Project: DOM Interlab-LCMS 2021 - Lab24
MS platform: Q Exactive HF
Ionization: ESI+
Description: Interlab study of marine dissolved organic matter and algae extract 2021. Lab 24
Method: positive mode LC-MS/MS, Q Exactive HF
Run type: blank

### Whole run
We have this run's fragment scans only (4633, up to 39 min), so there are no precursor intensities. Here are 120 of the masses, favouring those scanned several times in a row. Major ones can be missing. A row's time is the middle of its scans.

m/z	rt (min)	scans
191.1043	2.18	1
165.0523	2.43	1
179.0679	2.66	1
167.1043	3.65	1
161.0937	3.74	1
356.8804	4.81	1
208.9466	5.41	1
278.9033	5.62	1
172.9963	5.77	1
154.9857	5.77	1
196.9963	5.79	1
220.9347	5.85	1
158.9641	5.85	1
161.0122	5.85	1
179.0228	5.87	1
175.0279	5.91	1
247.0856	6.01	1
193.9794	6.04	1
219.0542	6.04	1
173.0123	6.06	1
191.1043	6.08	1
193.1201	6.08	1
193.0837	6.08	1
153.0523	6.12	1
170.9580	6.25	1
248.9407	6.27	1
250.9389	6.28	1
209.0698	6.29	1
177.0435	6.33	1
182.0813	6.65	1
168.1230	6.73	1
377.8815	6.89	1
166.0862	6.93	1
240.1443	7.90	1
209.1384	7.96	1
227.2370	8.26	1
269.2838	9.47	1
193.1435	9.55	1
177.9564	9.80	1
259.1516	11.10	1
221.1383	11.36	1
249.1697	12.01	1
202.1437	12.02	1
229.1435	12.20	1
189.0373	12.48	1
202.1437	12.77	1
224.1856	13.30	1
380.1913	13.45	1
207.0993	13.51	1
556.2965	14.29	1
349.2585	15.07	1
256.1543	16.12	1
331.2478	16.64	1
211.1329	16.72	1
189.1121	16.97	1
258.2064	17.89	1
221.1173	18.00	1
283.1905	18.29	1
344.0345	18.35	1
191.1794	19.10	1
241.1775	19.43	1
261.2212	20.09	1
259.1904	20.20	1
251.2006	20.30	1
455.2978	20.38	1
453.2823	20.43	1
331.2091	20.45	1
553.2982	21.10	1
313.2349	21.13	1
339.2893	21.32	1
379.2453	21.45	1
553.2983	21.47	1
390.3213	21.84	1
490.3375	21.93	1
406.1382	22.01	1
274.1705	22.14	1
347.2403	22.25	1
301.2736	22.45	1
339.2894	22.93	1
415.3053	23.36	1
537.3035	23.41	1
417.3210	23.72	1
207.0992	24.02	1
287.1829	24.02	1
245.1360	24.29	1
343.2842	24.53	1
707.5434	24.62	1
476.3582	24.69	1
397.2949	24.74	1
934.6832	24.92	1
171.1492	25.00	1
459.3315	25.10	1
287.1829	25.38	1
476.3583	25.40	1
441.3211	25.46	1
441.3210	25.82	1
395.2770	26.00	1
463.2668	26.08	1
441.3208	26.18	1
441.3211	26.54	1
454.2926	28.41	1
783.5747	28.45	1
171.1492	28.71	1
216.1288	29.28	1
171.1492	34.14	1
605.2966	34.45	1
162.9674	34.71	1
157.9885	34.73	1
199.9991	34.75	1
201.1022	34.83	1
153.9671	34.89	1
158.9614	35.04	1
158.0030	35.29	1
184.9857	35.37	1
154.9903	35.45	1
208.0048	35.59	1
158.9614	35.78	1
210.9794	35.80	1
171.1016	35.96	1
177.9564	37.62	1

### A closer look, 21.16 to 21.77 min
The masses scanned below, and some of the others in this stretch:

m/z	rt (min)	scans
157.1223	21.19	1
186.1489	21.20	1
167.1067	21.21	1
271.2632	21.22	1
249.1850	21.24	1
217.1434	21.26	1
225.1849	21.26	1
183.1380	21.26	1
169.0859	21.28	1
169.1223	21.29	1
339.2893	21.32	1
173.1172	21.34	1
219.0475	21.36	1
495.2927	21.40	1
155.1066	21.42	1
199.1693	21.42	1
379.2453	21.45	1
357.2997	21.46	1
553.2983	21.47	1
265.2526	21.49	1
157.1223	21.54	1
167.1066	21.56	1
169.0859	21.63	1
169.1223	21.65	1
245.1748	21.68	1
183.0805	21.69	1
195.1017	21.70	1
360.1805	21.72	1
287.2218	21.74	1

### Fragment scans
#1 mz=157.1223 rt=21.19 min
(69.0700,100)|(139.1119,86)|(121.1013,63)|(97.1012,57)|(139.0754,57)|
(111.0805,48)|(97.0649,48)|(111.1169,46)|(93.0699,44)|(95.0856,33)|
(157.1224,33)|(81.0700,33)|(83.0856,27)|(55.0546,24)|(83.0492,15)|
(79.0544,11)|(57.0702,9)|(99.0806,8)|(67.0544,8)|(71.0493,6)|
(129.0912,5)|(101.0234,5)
Likely formula C9H16O2 ([M+H]+, ion C9H17O2+). Confidence 0.94.
Candidates for C9H16O2 [M+H]+, with the chance of each: Hept-trans-2-en-1-yl acetate, CCCCC=CCOC(C)=O 0.03; hex-2-en-1-yl propanoate, CCCC=CCOC(=O)CC 0.03; Delta-nonalactone, CCCCC1CCCC(=O)O1 0.03; Allyl hexanoate, C=CCOC(=O)CCCCC 0.03; none of these 0.88
Annotated peaks: 55.0546 C4H7+ loss of C5H10O2; 57.0702 C4H9+ loss of C5H8O2; 67.0544 C5H7+ loss of C4H10O2; 69.0700 C5H9+ loss of C4H8O2; 71.0493 C4H7O+ loss of C5H10O; 79.0544 C6H7+; 81.0700 C6H9+ loss of C3H8O2; 83.0492 C5H7O+ loss of C4H10O; 83.0856 C6H11+ loss of C3H6O2; 93.0699 C7H9+; 95.0856 C7H11+ loss of C2H6O2; 97.0649 C6H9O+ loss of C3H8O; 97.1012 C7H13+ loss of C2H4O2; 99.0806 C6H11O+ loss of C3H6O; 111.0805 C7H11O+ loss of C2H6O; 111.1169 C8H15+ loss of CH2O2; 121.1013 C9H13+ loss of 2 H2O; 129.0912 C7H13O2+ loss of C2H4; 139.1119 C9H15O+ loss of H2O; 157.1224 C9H17O2+ precursor

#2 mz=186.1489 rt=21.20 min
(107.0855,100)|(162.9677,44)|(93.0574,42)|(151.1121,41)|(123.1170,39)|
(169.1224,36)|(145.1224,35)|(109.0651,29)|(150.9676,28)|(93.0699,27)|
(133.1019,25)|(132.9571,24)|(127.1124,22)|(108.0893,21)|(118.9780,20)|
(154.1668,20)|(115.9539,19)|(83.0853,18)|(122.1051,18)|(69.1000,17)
Ion formula C10H20NO2+; adduct and structure open. Confidence 1.00.
Annotated peaks: 83.0853 C6H11+ loss of C4H9NO2; 93.0699 C7H9+; 107.0855 C8H11+; 109.0651 C7H9O+; 123.1170 C9H15+ loss of CH5NO2; 127.1124 C8H15O+ loss of C2H5NO; 133.1019 C10H13+ loss of 2 H2O + NH3; 145.1224 C8H17O2+ loss of C2H3N; 151.1121 C10H15O+ loss of H2O + NH3; 169.1224 C10H17O2+ loss of NH3

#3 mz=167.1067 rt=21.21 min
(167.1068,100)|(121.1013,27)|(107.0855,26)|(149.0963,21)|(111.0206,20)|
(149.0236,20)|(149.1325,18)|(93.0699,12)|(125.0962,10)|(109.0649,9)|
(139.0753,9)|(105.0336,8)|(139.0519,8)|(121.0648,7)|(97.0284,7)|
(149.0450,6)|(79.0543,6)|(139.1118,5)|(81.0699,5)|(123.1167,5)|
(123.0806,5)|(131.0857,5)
Ion formula C10H15O2+; adduct and structure open. Confidence 1.00.
Annotated peaks: 79.0543 C6H7+ loss of C4H8O2; 81.0699 C6H9+ loss of C4H6O2; 93.0699 C7H9+ loss of C3H6O2; 97.0284 C5H5O2+ loss of C5H10; 105.0336 C7H5O+; 107.0855 C8H11+ loss of C2H4O2; 109.0649 C7H9O+ loss of C3H6O; 121.0648 C8H9O+ loss of C2H6O; 121.1013 C9H13+ loss of CH2O2; 123.0806 C8H11O+ loss of C2H4O; 123.1167 C9H15+ loss of CO2; 125.0962 C8H13O+ loss of C2H2O; 131.0857 C10H11+ loss of 2 H2O; 139.0753 C8H11O2+ loss of C2H4; 139.1118 C9H15O+ loss of CO; 149.0963 C10H13O+ loss of H2O; 167.1068 C10H15O2+ precursor

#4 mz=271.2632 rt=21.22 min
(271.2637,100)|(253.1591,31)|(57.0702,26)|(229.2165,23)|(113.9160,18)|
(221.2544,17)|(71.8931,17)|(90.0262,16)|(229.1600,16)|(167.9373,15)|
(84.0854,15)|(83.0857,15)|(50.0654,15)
Likely formula C17H34O2 ([M+H]+, ion C17H35O2+).

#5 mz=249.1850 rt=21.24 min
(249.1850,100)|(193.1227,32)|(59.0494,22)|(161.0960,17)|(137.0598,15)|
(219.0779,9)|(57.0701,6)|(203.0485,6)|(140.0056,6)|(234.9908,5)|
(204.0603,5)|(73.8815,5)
Ion formula C16H25O2+; adduct and structure open. Confidence 0.91.
Candidates for C16H24O2 [M+H]+, with the chance of each: 3',5'-Bis(tert-butyl)-4'-hydroxyacetophenone, CC(=O)c1cc(C(C)(C)C)c(O)c(C(C)(C)C)c1 0.27; 4,6-ditert-butyl-2,3-dihydro-1-benzofuran-5-ol, CC(C)(C)c1cc2c(c(C(C)(C)C)c1O)CCO2 0.05; none of these 0.68
Annotated peaks: 57.0701 C4H9+ loss of C12H16O2; 59.0494 C3H7O+ loss of C13H18O; 137.0598 C8H9O2+ loss of C8H16; 161.0960 C11H13O+ loss of C5H12O; 193.1227 C12H17O2+ loss of C4H8; 249.1850 C16H25O2+ precursor

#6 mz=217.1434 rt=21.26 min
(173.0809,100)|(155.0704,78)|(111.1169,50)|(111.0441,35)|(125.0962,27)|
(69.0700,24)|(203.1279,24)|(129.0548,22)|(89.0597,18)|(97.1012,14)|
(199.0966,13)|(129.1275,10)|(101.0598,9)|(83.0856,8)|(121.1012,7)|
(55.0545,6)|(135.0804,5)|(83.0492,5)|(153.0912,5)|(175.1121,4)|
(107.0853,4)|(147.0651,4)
Likely formula C11H20O4 ([M+H]+, ion C11H21O4+). Confidence 0.96.
Annotated peaks: 55.0545 C4H7+ loss of C7H14O4; 69.0700 C5H9+ loss of C6H12O4; 83.0492 C5H7O+ loss of C6H14O3; 83.0856 C6H11+ loss of C5H10O4; 89.0597 C4H9O2+ loss of C7H12O2; 97.1012 C7H13+ loss of C4H8O4; 101.0598 C5H9O2+ loss of C6H12O2; 111.0441 C6H7O2+; 111.1169 C8H15+ loss of C3H6O4; 121.1012 C9H13+; 125.0962 C8H13O+ loss of C3H8O3; 129.0548 C6H9O3+ loss of C5H12O; 129.1275 C8H17O+ loss of C3H4O3; 135.0804 C9H11O+; 153.0912 C9H13O2+; 155.0704 C8H11O3+; 173.0809 C8H13O4+ loss of C3H8; 203.1279 C10H19O4+ loss of CH2

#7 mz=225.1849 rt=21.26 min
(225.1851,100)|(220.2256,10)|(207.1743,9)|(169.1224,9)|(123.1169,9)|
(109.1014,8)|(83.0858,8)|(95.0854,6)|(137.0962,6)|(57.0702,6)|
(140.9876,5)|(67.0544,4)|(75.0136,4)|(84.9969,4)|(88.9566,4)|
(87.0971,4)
Ion formula C14H25O2+; adduct and structure open. Confidence 0.92.
Annotated peaks: 57.0702 C4H9+ loss of C10H16O2; 67.0544 C5H7+ loss of C9H18O2; 83.0858 C6H11+ loss of C8H14O2; 95.0854 C7H11+ loss of C7H14O2; 109.1014 C8H13+ loss of C6H12O2; 123.1169 C9H15+ loss of C5H10O2; 137.0962 C9H13O+ loss of C5H12O; 169.1224 C10H17O2+ loss of C4H8; 207.1743 C14H23O+ loss of H2O; 225.1851 C14H25O2+ precursor

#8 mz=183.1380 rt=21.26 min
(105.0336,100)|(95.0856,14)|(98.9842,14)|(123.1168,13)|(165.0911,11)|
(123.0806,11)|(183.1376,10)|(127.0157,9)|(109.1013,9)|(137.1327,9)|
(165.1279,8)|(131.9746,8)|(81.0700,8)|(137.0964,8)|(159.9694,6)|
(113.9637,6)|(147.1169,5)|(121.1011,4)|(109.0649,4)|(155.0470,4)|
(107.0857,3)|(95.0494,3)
Likely formula C11H18O2 ([M+H]+, ion C11H19O2+). Some main peaks are unassigned, so the spectrum may be mixed.

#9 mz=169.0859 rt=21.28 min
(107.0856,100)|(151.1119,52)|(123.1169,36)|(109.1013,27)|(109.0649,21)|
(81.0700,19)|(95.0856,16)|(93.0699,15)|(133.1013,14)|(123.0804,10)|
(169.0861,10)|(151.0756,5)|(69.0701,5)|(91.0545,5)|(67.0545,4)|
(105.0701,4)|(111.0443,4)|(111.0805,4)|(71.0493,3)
Likely formula C9H12O3 ([M+H]+, ion C9H13O3+). Confidence 0.91.
Annotated peaks: 67.0545 C5H7+ loss of C4H6O3; 69.0701 C5H9+ loss of C4H4O3; 81.0700 C6H9+ loss of C3H4O3; 91.0545 C7H7+ loss of C2H6O3; 93.0699 C7H9+ loss of C2H4O3; 95.0856 C7H11+ loss of C2H2O3; 105.0701 C8H9+ loss of CH2O2 + H2O; 107.0856 C8H11+ loss of CH2O3; 109.0649 C7H9O+ loss of C2H4O2; 123.0804 C8H11O+ loss of CH2O2; 151.0756 C9H11O2+ loss of H2O; 169.0861 C9H13O3+ precursor

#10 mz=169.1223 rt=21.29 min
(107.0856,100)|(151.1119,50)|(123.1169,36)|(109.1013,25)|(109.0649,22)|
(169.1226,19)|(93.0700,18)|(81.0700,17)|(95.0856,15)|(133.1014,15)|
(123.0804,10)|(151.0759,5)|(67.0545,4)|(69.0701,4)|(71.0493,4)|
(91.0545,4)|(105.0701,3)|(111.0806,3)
Ion formula C10H17O2+; adduct and structure open. Confidence 1.00.
Annotated peaks: 67.0545 C5H7+ loss of C5H10O2; 81.0700 C6H9+ loss of C4H8O2; 93.0700 C7H9+ loss of C3H8O2; 95.0856 C7H11+ loss of C3H6O2; 107.0856 C8H11+ loss of C2H6O2; 109.0649 C7H9O+ loss of C3H8O; 109.1013 C8H13+ loss of C2H4O2; 123.0804 C8H11O+ loss of C2H6O; 123.1169 C9H15+ loss of CH2O2; 133.1014 C10H13+ loss of 2 H2O; 151.1119 C10H15O+ loss of H2O; 169.1226 C10H17O2+ precursor

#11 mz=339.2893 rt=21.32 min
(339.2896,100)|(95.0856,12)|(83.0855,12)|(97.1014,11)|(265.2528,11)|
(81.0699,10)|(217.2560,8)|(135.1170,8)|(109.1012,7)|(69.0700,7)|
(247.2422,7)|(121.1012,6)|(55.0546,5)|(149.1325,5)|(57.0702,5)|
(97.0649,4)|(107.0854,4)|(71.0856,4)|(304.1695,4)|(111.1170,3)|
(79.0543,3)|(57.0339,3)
Ion formula C21H39O3+; adduct and structure open. Confidence 1.00.
Annotated peaks: 55.0546 C4H7+; 57.0339 C3H5O+; 57.0702 C4H9+; 69.0700 C5H9+; 71.0856 C5H11+; 79.0543 C6H7+; 81.0699 C6H9+; 83.0855 C6H11+; 95.0856 C7H11+; 97.0649 C6H9O+; 97.1014 C7H13+; 107.0854 C8H11+; 109.1012 C8H13+; 111.1170 C8H15+; 121.1012 C9H13+; 135.1170 C10H15+; 149.1325 C11H17+ loss of C10H22O3; 247.2422 C18H31+ loss of C3H8O3; 265.2528 C18H33O+ loss of C3H6O2; 339.2896 C21H39O3+ precursor

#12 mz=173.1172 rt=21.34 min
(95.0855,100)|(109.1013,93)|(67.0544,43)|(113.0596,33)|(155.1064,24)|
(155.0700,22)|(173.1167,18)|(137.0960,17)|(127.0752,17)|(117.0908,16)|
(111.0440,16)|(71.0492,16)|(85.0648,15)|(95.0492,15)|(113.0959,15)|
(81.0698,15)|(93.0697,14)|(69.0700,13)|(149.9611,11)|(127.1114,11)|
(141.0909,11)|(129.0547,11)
Ion formula C9H17O3+; adduct and structure open. Confidence 1.00.
Annotated peaks: 67.0544 C5H7+ loss of C4H10O3; 69.0700 C5H9+ loss of C4H8O3; 71.0492 C4H7O+ loss of C5H10O2; 81.0698 C6H9+ loss of C3H8O3; 85.0648 C5H9O+ loss of C4H8O2; 93.0697 C7H9+; 95.0492 C6H7O+; 95.0855 C7H11+ loss of C2H6O3; 109.1013 C8H13+ loss of CH2O2 + H2O; 111.0440 C6H7O2+; 113.0596 C6H9O2+ loss of C3H8O; 113.0959 C7H13O+ loss of C2H4O2; 117.0908 C6H13O2+ loss of C3H4O; 127.0752 C7H11O2+ loss of C2H6O; 127.1114 C8H15O+ loss of CH2O2; 129.0547 C6H9O3+ loss of C3H8; 137.0960 C9H13O+ loss of 2 H2O; 141.0909 C8H13O2+ loss of CH4O; 155.1064 C9H15O2+ loss of H2O; 173.1167 C9H17O3+ precursor

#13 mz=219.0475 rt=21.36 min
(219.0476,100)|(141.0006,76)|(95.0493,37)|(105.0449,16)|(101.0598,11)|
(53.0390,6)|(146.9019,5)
Ion formula C12H11O2S+; adduct and structure open. Confidence 1.00. Likely class: Benzene and substituted derivatives.
Annotated peaks: 53.0390 C4H5+ loss of C8H6O2S; 95.0493 C6H7O+ loss of C6H4OS; 141.0006 C6H5O2S+ loss of C6H6; 219.0476 C12H11O2S+ precursor

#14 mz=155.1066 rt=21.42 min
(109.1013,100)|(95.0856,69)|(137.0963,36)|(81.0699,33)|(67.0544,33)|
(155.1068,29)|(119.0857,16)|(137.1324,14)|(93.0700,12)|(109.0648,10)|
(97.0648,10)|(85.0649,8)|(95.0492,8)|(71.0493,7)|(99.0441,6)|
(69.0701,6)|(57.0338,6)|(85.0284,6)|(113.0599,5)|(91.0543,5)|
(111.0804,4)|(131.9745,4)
Likely formula C9H14O2 ([M+H]+, ion C9H15O2+). Confidence 0.82.
Candidates for C9H14O2 [M+H]+, with the chance of each: 5-pent-1-enyloxolan-2-one, CCCC=CC1CCC(=O)O1 0.18; none of these 0.82
Annotated peaks: 57.0338 C3H5O+ loss of C6H10O; 67.0544 C5H7+ loss of C4H8O2; 69.0701 C5H9+ loss of C4H6O2; 71.0493 C4H7O+ loss of C5H8O; 81.0699 C6H9+ loss of C3H6O2; 85.0284 C4H5O2+ loss of C5H10; 85.0649 C5H9O+ loss of C4H6O; 91.0543 C7H7+; 93.0700 C7H9+ loss of C2H6O2; 95.0492 C6H7O+ loss of C3H8O; 95.0856 C7H11+ loss of C2H4O2; 97.0648 C6H9O+ loss of C3H6O; 99.0441 C5H7O2+ loss of C4H8; 109.0648 C7H9O+ loss of C2H6O; 109.1013 C8H13+ loss of CH2O2; 111.0804 C7H11O+ loss of C2H4O; 113.0599 C6H9O2+ loss of C3H6; 119.0857 C9H11+ loss of 2 H2O; 137.0963 C9H13O+ loss of H2O; 155.1068 C9H15O2+ precursor

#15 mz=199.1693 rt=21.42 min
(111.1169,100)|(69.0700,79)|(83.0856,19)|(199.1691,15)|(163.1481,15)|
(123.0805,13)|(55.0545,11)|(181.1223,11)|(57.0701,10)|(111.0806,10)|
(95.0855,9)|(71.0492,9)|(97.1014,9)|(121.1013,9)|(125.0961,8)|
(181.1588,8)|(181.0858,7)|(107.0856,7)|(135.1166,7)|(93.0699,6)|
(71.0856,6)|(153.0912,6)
Likely formula C12H22O2 ([M+H]+, ion C12H23O2+). Confidence 0.71.
Annotated peaks: 55.0545 C4H7+ loss of C8H16O2; 57.0701 C4H9+ loss of C8H14O2; 69.0700 C5H9+ loss of C7H14O2; 71.0492 C4H7O+ loss of C8H16O; 71.0856 C5H11+ loss of C7H12O2; 83.0856 C6H11+ loss of C6H12O2; 93.0699 C7H9+; 95.0855 C7H11+ loss of C5H12O2; 97.1014 C7H13+ loss of C5H10O2; 107.0856 C8H11+; 111.0806 C7H11O+ loss of C5H12O; 111.1169 C8H15+ loss of C4H8O2; 121.1013 C9H13+; 125.0961 C8H13O+ loss of C4H10O; 135.1166 C10H15+; 163.1481 C12H19+ loss of 2 H2O; 181.1588 C12H21O+ loss of H2O; 199.1691 C12H23O2+ precursor

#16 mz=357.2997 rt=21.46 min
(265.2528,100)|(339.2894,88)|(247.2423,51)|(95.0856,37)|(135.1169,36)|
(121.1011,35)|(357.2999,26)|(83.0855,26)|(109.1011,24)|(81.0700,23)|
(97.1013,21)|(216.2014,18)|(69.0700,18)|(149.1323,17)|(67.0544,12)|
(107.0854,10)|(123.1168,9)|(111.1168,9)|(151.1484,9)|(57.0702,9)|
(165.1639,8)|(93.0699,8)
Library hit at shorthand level: MG 18:1 | C21H40O4 | [M+H]+. The chain is known only by its carbons and double bonds.
Annotated peaks: 57.0702 C4H9+; 67.0544 C5H7+; 69.0700 C5H9+; 81.0700 C6H9+; 83.0855 C6H11+; 93.0699 C7H9+; 95.0856 C7H11+; 97.1013 C7H13+; 107.0854 C8H11+; 109.1011 C8H13+; 111.1168 C8H15+; 121.1011 C9H13+; 123.1168 C9H15+; 135.1169 C10H15+; 149.1323 C11H17+; 151.1484 C11H19+; 165.1639 C12H21+ loss of C9H20O4; 247.2423 C18H31+; 265.2528 C18H33O+ loss of C3H8O3; 339.2894 C21H39O3+ loss of H2O; 357.2999 C21H41O4+ precursor

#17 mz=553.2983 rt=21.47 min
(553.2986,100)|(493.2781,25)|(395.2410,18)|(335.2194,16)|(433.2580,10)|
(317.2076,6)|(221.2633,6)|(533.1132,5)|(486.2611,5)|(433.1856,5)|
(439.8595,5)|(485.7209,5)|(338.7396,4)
Precursor loses C2H4O2 to 493.2781. No confident formula. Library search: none.

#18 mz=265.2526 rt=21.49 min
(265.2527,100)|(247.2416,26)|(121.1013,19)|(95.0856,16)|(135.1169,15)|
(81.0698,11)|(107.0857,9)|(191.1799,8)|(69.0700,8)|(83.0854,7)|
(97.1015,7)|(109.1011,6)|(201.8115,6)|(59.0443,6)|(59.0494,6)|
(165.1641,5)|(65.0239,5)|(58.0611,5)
Ion formula C18H33O+; adduct and structure open. Confidence 1.00.
Annotated peaks: 59.0494 C3H7O+; 69.0700 C5H9+ loss of C13H24O; 81.0698 C6H9+ loss of C12H24O; 83.0854 C6H11+ loss of C12H22O; 95.0856 C7H11+ loss of C11H22O; 97.1015 C7H13+ loss of C11H20O; 107.0857 C8H11+ loss of C10H22O; 109.1011 C8H13+ loss of C10H20O; 121.1013 C9H13+ loss of C9H20O; 135.1169 C10H15+ loss of C8H18O; 165.1641 C12H21+ loss of C6H12O; 191.1799 C14H23+ loss of C4H10O; 247.2416 C18H31+ loss of H2O; 265.2527 C18H33O+ precursor

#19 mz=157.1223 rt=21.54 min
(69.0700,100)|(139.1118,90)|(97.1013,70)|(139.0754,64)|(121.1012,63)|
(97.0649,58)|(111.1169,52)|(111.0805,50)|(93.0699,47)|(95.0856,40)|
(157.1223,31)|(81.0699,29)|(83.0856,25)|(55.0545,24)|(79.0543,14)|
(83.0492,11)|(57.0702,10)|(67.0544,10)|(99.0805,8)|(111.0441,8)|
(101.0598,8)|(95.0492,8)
Likely formula C9H16O2 ([M+H]+, ion C9H17O2+). Confidence 0.94.
Candidates for C9H16O2 [M+H]+, with the chance of each: Hept-trans-2-en-1-yl acetate, CCCCC=CCOC(C)=O 0.03; hex-2-en-1-yl propanoate, CCCC=CCOC(=O)CC 0.03; Delta-nonalactone, CCCCC1CCCC(=O)O1 0.03; Allyl hexanoate, C=CCOC(=O)CCCCC 0.03; none of these 0.88
Annotated peaks: 55.0545 C4H7+ loss of C5H10O2; 57.0702 C4H9+ loss of C5H8O2; 67.0544 C5H7+ loss of C4H10O2; 69.0700 C5H9+ loss of C4H8O2; 79.0543 C6H7+; 81.0699 C6H9+ loss of C3H8O2; 83.0492 C5H7O+ loss of C4H10O; 83.0856 C6H11+ loss of C3H6O2; 93.0699 C7H9+; 95.0492 C6H7O+; 95.0856 C7H11+ loss of C2H6O2; 97.0649 C6H9O+ loss of C3H8O; 97.1013 C7H13+ loss of C2H4O2; 99.0805 C6H11O+ loss of C3H6O; 101.0598 C5H9O2+ loss of C4H8; 111.0805 C7H11O+ loss of C2H6O; 111.1169 C8H15+ loss of CH2O2; 121.1012 C9H13+ loss of 2 H2O; 139.1118 C9H15O+ loss of H2O; 157.1223 C9H17O2+ precursor

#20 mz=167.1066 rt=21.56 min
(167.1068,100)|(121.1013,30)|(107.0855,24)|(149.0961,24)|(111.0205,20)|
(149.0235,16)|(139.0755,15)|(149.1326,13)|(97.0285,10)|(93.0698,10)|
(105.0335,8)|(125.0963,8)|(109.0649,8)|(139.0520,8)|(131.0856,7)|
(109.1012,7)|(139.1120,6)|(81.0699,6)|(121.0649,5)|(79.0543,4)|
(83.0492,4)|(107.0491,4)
Ion formula C10H15O2+; adduct and structure open. Confidence 1.00.
Annotated peaks: 79.0543 C6H7+ loss of C4H8O2; 81.0699 C6H9+ loss of C4H6O2; 83.0492 C5H7O+ loss of C5H8O; 93.0698 C7H9+ loss of C3H6O2; 97.0285 C5H5O2+ loss of C5H10; 105.0335 C7H5O+; 107.0491 C7H7O+ loss of C3H8O; 107.0855 C8H11+ loss of C2H4O2; 109.0649 C7H9O+ loss of C3H6O; 109.1012 C8H13+ loss of C2H2O2; 121.0649 C8H9O+ loss of C2H6O; 121.1013 C9H13+ loss of CH2O2; 125.0963 C8H13O+ loss of C2H2O; 131.0856 C10H11+ loss of 2 H2O; 139.0755 C8H11O2+ loss of C2H4; 139.1120 C9H15O+ loss of CO; 149.0961 C10H13O+ loss of H2O; 167.1068 C10H15O2+ precursor

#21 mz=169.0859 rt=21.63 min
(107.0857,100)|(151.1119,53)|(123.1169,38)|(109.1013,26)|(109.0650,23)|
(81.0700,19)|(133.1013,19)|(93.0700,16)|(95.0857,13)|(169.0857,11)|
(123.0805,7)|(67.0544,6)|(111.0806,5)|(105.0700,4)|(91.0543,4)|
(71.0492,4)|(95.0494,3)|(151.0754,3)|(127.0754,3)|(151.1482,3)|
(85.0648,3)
Likely formula C9H12O3 ([M+H]+, ion C9H13O3+). Confidence 0.91.
Annotated peaks: 67.0544 C5H7+ loss of C4H6O3; 81.0700 C6H9+ loss of C3H4O3; 93.0700 C7H9+ loss of C2H4O3; 95.0857 C7H11+ loss of C2H2O3; 105.0700 C8H9+ loss of CH2O2 + H2O; 107.0857 C8H11+ loss of CH2O3; 109.0650 C7H9O+ loss of C2H4O2; 111.0806 C7H11O+ loss of C2H2O2; 123.0805 C8H11O+ loss of CH2O2; 169.0857 C9H13O3+ precursor

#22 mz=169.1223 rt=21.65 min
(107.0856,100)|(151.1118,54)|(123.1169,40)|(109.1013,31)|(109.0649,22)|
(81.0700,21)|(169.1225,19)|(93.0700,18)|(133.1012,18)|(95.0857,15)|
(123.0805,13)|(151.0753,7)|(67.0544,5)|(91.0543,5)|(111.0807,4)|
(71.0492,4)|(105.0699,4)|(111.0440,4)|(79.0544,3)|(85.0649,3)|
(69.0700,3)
Likely formula C10H16O2 ([M+H]+, ion C10H17O2+). Confidence 0.97.
Annotated peaks: 67.0544 C5H7+ loss of C5H10O2; 71.0492 C4H7O+ loss of C6H10O; 81.0700 C6H9+ loss of C4H8O2; 91.0543 C7H7+; 93.0700 C7H9+ loss of C3H8O2; 95.0857 C7H11+ loss of C3H6O2; 107.0856 C8H11+ loss of C2H6O2; 109.0649 C7H9O+ loss of C3H8O; 109.1013 C8H13+ loss of C2H4O2; 111.0807 C7H11O+ loss of C3H6O; 123.0805 C8H11O+ loss of C2H6O; 123.1169 C9H15+ loss of CH2O2; 133.1012 C10H13+ loss of 2 H2O; 151.1118 C10H15O+ loss of H2O; 169.1225 C10H17O2+ precursor

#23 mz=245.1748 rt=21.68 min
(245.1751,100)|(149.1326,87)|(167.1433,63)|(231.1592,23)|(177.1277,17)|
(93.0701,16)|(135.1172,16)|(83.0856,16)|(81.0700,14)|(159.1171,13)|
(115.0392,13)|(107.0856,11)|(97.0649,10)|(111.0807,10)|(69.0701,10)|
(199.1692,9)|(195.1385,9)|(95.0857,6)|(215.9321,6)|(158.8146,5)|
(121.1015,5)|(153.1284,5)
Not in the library, but it fragments like 10-Methoxy-10-oxodecanoic acid (COC(=O)CCCCCCCCC(=O)O) offset by +28.0313 = +C2H4. 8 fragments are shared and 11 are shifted. Formula C13H24O4, [M+H]+. The link is tentative.
Annotated peaks: 69.0701 C5H9+ loss of C8H16O4; 81.0700 C6H9+ loss of C7H16O4; 83.0856 C6H11+ loss of C7H14O4; 93.0701 C7H9+; 95.0857 C7H11+ loss of C6H14O4; 97.0649 C6H9O+ loss of C7H16O3; 107.0856 C8H11+; 111.0807 C7H11O+ loss of C6H14O3; 121.1015 C9H13+; 135.1172 C10H15+; 149.1326 C11H17+; 159.1171 C12H15+; 167.1433 C11H19O+ loss of C2H6O3; 177.1277 C12H17O+; 195.1385 C12H19O2+; 199.1692 C12H23O2+ loss of CH2O2; 231.1592 C12H23O4+ loss of CH2; 245.1751 C13H25O4+ precursor

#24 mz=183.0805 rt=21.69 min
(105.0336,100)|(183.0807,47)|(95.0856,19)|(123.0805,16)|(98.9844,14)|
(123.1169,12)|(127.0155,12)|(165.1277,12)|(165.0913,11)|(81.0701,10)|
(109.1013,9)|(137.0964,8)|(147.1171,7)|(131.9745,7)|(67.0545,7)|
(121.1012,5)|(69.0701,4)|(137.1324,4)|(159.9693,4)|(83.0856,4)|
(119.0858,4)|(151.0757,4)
Likely formula C13H10O ([M+H]+, ion C13H11O+). Confidence 0.98.
Candidates for C13H10O [M+H]+, with the chance of each: Benzophenone, O=C(c1ccccc1)c1ccccc1 0.42; none of these 0.58
Annotated peaks: 67.0545 C5H7+ loss of C8H4O; 105.0336 C7H5O+ loss of C6H6; 183.0807 C13H11O+ precursor

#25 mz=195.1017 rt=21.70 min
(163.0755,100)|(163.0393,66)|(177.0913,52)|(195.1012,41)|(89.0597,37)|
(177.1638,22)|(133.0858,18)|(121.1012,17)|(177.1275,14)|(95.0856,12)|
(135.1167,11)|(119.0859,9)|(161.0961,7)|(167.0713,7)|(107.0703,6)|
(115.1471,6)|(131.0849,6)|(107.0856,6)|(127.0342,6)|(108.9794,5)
Likely formula C11H14O3 ([M+H]+, ion C11H15O3+). Confidence 0.86.
Annotated peaks: 95.0856 C7H11+ loss of C4H4O3; 107.0703 C4H11O3+ loss of C7H4; 107.0856 C8H11+ loss of C3H4O3; 119.0859 C9H11+ loss of C2H4O3; 121.1012 C9H13+ loss of C2H2O3; 131.0849 C10H11+ loss of CH2O2 + H2O; 163.0755 C10H11O2+ loss of CH4O; 167.0713 C9H11O3+ loss of C2H4; 177.0913 C11H13O2+ loss of H2O; 195.1012 C11H15O3+ precursor

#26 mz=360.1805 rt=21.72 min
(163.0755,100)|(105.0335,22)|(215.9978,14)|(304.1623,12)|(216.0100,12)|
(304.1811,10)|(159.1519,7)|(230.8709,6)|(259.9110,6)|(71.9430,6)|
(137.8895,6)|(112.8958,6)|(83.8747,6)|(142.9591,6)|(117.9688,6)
Best ion formula, uncertain: C20H26NO5+. A better scan would help confirm this. Confidence 0.72.
Annotated peaks: 105.0335 C7H5O+; 163.0755 C10H11O2+ loss of C10H15NO3

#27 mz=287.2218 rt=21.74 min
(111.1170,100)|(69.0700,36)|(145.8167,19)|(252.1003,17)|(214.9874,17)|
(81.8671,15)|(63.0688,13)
Tentatively 2,2,4-Trimethyl-1,3-pentadienol diisobutyrate, CC(C)C(=O)OCC(C)(C)C(OC(=O)C(C)C)C(C)C (C16H30O4, [M+H]+). Confidence 0.69. Likely class: Carboxylic acids and derivatives.
Candidates for C16H30O4 [M+H]+, with the chance of each: 2,2,4-Trimethyl-1,3-pentadienol diisobutyrate, CC(C)C(=O)OCC(C)(C)C(OC(=O)C(C)C)C(C)C 0.69; none of these 0.31
Annotated peaks: 69.0700 C5H9+; 111.1170 C8H15+ loss of C8H16O4

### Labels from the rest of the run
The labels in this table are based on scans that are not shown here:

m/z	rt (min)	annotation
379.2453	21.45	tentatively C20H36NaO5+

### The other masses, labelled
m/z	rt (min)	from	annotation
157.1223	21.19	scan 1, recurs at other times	probably C9H16O2 [M+H]+ (perhaps background, or a peak's tail)
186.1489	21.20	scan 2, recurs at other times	C10H20NO2+ (perhaps background, or a peak's tail)
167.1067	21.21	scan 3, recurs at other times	C10H15O2+ (perhaps background, or a peak's tail)
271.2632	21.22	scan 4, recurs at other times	probably C17H34O2 [M+H]+ (perhaps background, or a peak's tail)
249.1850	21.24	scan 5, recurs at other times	C16H25O2+ (perhaps background, or a peak's tail)
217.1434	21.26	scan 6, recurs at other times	probably C11H20O4 [M+H]+ (perhaps background, or a peak's tail)
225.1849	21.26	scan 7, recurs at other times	C14H25O2+ (perhaps background, or a peak's tail)
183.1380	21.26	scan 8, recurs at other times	probably C11H18O2 [M+H]+ (the spectrum may be mixed) (perhaps background, or a peak's tail)
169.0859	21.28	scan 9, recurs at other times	probably C9H12O3 [M+H]+ (perhaps background, or a peak's tail)
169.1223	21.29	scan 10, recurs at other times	C10H17O2+ (perhaps background, or a peak's tail)
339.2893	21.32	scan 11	C21H39O3+
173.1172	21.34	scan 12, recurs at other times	C9H17O3+ (perhaps background, or a peak's tail)
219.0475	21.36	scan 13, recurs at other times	C12H11O2S+ (perhaps background, or a peak's tail)
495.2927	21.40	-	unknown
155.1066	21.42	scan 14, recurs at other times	probably C9H14O2 [M+H]+ (perhaps background, or a peak's tail)
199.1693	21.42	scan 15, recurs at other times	probably C12H22O2 [M+H]+ (perhaps background, or a peak's tail)
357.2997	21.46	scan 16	putatively MG 18:1, C21H40O4 [M+H]+
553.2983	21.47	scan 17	unknown
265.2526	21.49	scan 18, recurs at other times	C18H33O+ (perhaps background, or a peak's tail)
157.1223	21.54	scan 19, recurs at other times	probably C9H16O2 [M+H]+ (perhaps background, or a peak's tail)
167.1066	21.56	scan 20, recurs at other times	C10H15O2+ (perhaps background, or a peak's tail)
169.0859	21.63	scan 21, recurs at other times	probably C9H12O3 [M+H]+ (perhaps background, or a peak's tail)
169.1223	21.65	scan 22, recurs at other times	probably C10H16O2 [M+H]+ (perhaps background, or a peak's tail)
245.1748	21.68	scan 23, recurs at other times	probably C13H24O4 [M+H]+ (perhaps background, or a peak's tail)
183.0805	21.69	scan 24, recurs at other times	probably C13H10O [M+H]+ (perhaps background, or a peak's tail)
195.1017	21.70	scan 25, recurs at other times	probably C11H14O3 [M+H]+ (perhaps background, or a peak's tail)
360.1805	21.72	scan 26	tentatively C20H26NO5+
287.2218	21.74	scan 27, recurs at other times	tentatively 2,2,4-Trimethyl-1,3-pentadienol diisobutyrate, C16H30O4 [M+H]+, usually a lab contaminant (perhaps background, or a peak's tail)